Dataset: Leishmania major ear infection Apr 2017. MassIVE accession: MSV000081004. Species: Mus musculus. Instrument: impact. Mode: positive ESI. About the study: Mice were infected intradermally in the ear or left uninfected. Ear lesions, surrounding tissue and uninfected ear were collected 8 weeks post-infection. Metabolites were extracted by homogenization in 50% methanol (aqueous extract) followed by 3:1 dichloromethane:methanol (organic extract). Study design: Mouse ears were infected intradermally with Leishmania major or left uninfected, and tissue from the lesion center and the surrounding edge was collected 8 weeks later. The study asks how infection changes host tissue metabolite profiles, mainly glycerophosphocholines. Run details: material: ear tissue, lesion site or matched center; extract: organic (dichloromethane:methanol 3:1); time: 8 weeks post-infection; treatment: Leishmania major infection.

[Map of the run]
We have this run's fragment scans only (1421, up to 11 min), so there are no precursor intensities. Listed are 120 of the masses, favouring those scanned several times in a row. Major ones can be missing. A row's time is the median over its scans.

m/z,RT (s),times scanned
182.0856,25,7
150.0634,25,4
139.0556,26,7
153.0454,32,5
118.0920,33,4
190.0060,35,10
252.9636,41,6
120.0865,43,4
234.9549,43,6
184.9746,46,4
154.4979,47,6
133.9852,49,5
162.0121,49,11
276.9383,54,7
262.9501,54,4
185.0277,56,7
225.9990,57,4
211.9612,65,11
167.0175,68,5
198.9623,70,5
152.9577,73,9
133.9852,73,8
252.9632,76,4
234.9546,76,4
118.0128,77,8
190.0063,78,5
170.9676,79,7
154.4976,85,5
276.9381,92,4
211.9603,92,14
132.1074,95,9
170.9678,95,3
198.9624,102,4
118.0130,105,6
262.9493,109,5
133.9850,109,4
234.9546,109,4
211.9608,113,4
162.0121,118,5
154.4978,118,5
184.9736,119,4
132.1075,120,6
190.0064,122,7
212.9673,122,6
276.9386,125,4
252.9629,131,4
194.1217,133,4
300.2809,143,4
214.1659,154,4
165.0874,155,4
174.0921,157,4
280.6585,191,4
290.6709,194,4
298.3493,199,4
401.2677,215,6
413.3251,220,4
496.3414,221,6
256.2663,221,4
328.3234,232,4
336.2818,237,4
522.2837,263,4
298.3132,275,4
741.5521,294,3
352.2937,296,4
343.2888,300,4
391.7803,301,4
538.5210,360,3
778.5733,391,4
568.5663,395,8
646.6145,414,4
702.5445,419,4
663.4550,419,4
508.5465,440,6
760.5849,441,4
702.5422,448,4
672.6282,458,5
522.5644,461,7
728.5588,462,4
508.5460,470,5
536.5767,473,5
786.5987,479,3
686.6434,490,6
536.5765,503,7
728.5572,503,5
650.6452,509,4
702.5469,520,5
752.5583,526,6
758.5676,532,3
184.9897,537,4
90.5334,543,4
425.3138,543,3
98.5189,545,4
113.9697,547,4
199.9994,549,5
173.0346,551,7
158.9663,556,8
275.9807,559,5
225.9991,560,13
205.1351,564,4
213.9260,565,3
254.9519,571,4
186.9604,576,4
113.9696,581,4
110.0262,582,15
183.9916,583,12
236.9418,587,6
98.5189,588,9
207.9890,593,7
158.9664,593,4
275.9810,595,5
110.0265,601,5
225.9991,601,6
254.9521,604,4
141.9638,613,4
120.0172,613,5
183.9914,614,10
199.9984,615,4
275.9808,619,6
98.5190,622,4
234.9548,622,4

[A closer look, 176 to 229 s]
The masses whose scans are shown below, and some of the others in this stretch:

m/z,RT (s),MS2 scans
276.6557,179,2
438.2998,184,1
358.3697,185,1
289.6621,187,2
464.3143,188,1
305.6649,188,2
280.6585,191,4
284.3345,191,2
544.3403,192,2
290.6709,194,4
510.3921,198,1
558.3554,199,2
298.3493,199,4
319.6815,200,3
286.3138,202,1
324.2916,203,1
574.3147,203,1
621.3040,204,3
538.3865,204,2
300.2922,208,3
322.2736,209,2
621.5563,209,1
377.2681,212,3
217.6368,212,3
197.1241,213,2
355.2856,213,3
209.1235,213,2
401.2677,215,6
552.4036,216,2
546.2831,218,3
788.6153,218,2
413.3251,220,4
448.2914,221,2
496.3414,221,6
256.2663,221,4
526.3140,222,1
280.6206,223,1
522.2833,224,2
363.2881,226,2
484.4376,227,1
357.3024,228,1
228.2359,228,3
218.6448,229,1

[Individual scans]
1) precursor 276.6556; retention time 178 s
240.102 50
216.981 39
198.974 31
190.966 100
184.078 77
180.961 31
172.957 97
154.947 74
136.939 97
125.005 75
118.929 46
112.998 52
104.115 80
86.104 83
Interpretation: Likely inorganic or metal-containing ion. A better scan would help confirm this. Confidence 0.78.

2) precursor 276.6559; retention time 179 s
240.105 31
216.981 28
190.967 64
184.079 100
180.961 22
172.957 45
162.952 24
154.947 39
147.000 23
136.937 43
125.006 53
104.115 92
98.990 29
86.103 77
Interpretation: Likely inorganic or metal-containing ion. A better scan would help confirm this. Confidence 0.78.

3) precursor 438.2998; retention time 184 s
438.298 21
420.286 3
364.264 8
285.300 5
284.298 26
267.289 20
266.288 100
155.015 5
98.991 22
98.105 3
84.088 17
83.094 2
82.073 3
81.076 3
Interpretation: Tentatively the lipid LPE O-16:1 (C21H44NO6P, [M+H]+). A better scan would help confirm this. Confidence 0.54.
Assigned peaks:
266.288 C18H36N+
284.298 C18H38NO+
364.264 C18H39NO4P+
438.298 precursor

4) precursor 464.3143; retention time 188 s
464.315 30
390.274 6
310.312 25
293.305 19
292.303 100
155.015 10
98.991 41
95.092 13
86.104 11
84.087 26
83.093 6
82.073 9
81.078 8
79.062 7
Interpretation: Probably LPE O-18:2, C23H46NO6P, as [M+H]+. Confidence 0.79.
Assigned peaks:
292.303 C20H38N+
310.312 C20H40NO+
464.315 precursor

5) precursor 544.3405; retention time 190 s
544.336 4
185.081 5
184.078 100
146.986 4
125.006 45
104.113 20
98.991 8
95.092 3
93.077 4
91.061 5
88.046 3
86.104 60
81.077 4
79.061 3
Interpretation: Composition C28H51NO7P+; not identified further. Much of the strong signal is not assigned to this ion.

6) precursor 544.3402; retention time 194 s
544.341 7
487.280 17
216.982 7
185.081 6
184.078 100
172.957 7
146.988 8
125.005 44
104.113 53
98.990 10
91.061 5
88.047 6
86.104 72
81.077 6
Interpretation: Tentatively the lipid LPC 20:4 (C28H50NO7P, [M+H]+). Much of the strong signal is not assigned to this ion.

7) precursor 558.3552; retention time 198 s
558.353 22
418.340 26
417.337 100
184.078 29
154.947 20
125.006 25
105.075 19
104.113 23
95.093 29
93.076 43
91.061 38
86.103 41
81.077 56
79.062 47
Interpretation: Composition C29H53NO7P+; not identified further. A better scan would help confirm this.

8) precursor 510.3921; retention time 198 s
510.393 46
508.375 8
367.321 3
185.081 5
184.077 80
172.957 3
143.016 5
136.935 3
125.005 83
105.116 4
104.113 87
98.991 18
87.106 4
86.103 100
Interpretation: Composition C26H57NO6P+; not identified further. Much of the strong signal is not assigned to this ion.

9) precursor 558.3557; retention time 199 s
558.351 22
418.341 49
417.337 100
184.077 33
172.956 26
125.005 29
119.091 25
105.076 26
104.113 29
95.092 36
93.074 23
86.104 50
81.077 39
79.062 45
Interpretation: Composition C29H53NO7P+; not identified further.

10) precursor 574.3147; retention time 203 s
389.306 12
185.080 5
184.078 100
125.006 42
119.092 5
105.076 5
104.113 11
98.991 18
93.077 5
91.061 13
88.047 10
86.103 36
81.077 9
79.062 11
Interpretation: Best ion formula, uncertain: C28H49NO9P+. A better scan would help confirm this.

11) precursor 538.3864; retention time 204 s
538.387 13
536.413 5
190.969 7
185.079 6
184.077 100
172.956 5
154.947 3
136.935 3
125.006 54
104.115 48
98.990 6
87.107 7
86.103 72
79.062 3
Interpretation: Tentatively the lipid LPC 19:0 (C27H56NO7P, [M+H]+). Much of the strong signal is not assigned to this ion.

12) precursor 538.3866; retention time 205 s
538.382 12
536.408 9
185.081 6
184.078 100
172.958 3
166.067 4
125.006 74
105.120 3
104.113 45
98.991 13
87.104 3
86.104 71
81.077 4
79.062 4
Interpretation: Tentatively the lipid LPC 19:0 (C27H56NO7P, [M+H]+). Much of the strong signal is not assigned to this ion.

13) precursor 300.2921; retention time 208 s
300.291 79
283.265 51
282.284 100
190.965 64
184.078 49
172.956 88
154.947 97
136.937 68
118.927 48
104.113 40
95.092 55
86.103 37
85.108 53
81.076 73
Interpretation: Mass differences fit H2O to 282.284. Formula: undetermined. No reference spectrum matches.

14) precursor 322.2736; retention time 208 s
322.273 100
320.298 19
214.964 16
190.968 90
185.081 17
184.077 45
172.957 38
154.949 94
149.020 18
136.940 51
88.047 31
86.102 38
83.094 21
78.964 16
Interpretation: Best ion formula, uncertain: C20H36NO2+. Much of the strong signal is not assigned to this ion.

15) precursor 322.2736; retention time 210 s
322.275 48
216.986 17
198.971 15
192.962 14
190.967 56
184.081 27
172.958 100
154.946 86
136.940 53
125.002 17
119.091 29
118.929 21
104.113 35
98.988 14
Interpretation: Best ion formula, uncertain: C20H36NO2+. Much of the strong signal is not assigned to this ion.

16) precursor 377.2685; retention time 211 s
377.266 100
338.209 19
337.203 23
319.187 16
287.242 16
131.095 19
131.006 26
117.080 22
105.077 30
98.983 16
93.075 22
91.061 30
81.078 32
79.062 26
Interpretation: Best ion formula, uncertain: C21H38NaO4+. This ion alone may not settle the call. Much of the strong signal is not assigned to this ion.

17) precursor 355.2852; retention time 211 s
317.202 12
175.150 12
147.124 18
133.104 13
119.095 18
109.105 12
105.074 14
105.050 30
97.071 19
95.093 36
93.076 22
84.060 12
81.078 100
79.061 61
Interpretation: Best ion formula, uncertain: C21H39O4+. A better scan would help confirm this. Much of the strong signal is not assigned to this ion.

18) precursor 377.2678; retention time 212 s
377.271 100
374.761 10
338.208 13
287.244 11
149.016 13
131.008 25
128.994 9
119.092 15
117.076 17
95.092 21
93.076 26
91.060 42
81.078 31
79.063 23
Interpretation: Best ion formula, uncertain: C21H38NaO4+. This ion alone may not settle the call. Much of the strong signal is not assigned to this ion.

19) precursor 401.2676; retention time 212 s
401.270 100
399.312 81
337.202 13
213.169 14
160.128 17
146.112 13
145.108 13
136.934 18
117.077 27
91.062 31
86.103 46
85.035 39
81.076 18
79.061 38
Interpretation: Formula: undetermined. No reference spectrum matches.

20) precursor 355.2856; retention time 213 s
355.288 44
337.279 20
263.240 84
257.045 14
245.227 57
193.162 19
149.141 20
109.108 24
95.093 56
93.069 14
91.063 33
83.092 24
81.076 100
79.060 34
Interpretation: Best ion formula, uncertain: C21H39O4+. Much of the strong signal is not assigned to this ion.

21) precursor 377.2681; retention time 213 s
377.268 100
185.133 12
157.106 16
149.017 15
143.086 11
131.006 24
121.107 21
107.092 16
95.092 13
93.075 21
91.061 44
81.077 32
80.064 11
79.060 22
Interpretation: Best ion formula, uncertain: C21H38NaO4+. This ion alone may not settle the call. Much of the strong signal is not assigned to this ion.

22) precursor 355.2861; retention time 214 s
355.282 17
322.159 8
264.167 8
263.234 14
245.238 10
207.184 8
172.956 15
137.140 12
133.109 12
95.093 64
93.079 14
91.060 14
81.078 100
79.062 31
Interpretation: Best ion formula, uncertain: C21H39O4+. A better scan would help confirm this. Much of the strong signal is not assigned to this ion.

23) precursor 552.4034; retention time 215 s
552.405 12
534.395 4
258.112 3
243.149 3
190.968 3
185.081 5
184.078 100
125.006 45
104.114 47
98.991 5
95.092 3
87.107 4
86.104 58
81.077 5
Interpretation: Likely formula C28H58NO7P ([M+H]+, ion C28H59NO7P+). Much of the strong signal is not assigned to this ion.

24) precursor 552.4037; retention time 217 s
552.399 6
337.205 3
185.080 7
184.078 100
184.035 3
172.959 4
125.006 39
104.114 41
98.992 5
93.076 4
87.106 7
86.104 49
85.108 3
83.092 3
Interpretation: Tentatively the lipid LPC 20:0 or its isomer PC O-20:0 (C28H58NO7P, [M+H]+). Much of the strong signal is not assigned to this ion.

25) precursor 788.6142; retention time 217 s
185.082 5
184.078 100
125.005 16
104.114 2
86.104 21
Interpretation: Likely formula C44H86NO8P ([M+H]+, ion C44H87NO8P+). Confidence 0.91. Likely class: Glycerophospholipids. A better scan would help confirm this.
Assigned peaks:
184.078 C12H10NO+

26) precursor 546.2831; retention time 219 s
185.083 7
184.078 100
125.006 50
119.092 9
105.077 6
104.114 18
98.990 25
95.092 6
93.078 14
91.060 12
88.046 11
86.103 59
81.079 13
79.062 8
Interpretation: Best ion formula, uncertain: C26H45NO9P+. The call may need more than this one scan. Much of the strong signal is not assigned to this ion.

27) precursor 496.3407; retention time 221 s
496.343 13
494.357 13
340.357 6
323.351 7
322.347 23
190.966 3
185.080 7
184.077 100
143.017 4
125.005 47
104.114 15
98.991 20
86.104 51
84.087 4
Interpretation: Composition C24H51NO7P+; not identified further. Much of the strong signal is not assigned to this ion.

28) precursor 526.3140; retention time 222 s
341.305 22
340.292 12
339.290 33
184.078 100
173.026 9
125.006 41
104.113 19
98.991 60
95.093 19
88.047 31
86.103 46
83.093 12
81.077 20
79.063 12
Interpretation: Likely formula C24H48NO9P ([M+H]+, ion C24H49NO9P+).

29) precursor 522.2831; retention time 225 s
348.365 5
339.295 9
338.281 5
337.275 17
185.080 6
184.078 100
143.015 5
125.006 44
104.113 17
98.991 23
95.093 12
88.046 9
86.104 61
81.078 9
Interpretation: Tentatively the lipid LPS 18:2 (C24H44NO9P, [M+H]+). Much of the strong signal is not assigned to this ion.

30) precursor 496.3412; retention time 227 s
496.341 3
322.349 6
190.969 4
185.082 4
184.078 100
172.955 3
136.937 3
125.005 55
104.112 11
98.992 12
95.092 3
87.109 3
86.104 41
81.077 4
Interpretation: Composition C24H51NO7P+; not identified further. Much of the strong signal is not assigned to this ion.

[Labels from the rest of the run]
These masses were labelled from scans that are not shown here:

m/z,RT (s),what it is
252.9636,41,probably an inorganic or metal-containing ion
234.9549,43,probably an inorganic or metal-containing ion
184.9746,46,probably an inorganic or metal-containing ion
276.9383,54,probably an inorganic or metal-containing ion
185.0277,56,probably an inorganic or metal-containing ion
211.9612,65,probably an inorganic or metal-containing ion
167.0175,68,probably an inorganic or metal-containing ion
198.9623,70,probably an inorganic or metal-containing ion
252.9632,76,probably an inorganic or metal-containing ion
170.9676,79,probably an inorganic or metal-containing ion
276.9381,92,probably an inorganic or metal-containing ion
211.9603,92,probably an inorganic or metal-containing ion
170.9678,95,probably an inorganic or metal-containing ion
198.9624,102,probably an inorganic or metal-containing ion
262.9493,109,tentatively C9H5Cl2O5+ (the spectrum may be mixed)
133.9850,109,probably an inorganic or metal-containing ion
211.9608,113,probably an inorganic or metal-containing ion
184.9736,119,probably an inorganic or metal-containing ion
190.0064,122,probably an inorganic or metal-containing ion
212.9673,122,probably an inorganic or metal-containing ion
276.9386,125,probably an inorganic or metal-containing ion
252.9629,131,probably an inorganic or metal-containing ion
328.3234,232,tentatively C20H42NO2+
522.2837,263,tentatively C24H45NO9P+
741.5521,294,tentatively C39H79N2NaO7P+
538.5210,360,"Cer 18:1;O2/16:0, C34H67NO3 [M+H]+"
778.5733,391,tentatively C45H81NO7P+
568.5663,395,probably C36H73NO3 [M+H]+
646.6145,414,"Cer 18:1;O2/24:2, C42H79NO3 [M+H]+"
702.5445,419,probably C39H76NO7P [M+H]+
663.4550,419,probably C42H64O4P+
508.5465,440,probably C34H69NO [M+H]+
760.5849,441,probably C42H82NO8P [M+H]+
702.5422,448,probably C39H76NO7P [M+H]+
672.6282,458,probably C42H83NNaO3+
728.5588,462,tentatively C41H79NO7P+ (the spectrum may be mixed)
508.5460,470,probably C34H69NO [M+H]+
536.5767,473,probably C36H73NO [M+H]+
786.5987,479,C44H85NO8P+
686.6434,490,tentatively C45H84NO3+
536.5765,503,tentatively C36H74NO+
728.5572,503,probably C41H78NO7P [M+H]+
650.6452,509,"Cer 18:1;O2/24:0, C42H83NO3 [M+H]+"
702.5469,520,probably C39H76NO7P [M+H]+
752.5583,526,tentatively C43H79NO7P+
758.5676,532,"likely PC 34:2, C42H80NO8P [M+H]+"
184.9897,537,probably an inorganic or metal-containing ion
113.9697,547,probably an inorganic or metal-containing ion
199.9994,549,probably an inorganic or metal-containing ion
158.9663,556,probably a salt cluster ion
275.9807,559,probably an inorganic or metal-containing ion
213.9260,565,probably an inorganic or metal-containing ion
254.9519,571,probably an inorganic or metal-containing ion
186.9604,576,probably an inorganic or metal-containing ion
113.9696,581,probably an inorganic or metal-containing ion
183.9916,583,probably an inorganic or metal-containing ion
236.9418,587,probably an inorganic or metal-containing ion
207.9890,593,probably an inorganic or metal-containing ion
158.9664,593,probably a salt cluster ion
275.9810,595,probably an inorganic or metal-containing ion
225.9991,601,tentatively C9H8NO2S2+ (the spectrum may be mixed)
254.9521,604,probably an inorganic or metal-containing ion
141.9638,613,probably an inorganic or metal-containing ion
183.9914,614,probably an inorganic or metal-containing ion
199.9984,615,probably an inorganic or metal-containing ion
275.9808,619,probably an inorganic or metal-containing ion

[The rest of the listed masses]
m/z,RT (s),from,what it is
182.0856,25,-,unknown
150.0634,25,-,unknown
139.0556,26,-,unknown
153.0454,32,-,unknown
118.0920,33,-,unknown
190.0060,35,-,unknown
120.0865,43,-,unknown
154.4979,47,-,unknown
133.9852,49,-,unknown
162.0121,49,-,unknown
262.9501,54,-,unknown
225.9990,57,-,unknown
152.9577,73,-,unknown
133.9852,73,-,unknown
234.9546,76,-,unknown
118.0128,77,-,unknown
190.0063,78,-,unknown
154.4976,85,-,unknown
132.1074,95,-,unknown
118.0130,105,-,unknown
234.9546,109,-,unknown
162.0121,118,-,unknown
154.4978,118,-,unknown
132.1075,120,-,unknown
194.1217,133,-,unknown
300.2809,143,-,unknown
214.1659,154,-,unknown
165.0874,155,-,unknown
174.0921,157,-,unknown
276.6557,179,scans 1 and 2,probably an inorganic or metal-containing ion
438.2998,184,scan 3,"tentatively LPE O-16:1, C21H44NO6P [M+H]+"
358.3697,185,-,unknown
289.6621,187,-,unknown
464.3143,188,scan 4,"likely LPE O-18:2, C23H46NO6P [M+H]+"
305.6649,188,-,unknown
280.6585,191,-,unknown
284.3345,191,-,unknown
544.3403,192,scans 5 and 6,"tentatively LPC 20:4, C28H50NO7P [M+H]+ (the spectrum may be mixed)"
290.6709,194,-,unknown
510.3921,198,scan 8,probably C26H57NO6P+ (the spectrum may be mixed)
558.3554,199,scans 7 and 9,probably C29H53NO7P+
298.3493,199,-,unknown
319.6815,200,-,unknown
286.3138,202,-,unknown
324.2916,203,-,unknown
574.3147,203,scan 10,tentatively C28H49NO9P+
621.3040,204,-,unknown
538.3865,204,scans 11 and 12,"tentatively LPC 19:0, C27H56NO7P [M+H]+ (the spectrum may be mixed)"
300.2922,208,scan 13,unknown
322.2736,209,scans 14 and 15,tentatively C20H36NO2+ (the spectrum may be mixed)
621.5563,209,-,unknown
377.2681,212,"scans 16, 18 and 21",tentatively C21H38NaO4+ (the spectrum may be mixed)
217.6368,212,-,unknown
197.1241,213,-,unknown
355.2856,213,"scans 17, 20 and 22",tentatively C21H39O4+ (the spectrum may be mixed)
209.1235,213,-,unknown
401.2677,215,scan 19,unknown
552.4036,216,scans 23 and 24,"tentatively LPC 20:0 or its isomer PC O-20:0, C28H58NO7P [M+H]+ (the spectrum may be mixed), often an added standard"
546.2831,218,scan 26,tentatively C26H45NO9P+ (the spectrum may be mixed)
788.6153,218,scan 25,probably C44H86NO8P [M+H]+
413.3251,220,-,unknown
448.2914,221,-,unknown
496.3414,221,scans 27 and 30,probably C24H51NO7P+ (the spectrum may be mixed)
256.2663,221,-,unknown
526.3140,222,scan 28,probably C24H48NO9P [M+H]+
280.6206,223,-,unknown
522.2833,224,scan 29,"tentatively LPS 18:2, C24H44NO9P [M+H]+ (the spectrum may be mixed)"
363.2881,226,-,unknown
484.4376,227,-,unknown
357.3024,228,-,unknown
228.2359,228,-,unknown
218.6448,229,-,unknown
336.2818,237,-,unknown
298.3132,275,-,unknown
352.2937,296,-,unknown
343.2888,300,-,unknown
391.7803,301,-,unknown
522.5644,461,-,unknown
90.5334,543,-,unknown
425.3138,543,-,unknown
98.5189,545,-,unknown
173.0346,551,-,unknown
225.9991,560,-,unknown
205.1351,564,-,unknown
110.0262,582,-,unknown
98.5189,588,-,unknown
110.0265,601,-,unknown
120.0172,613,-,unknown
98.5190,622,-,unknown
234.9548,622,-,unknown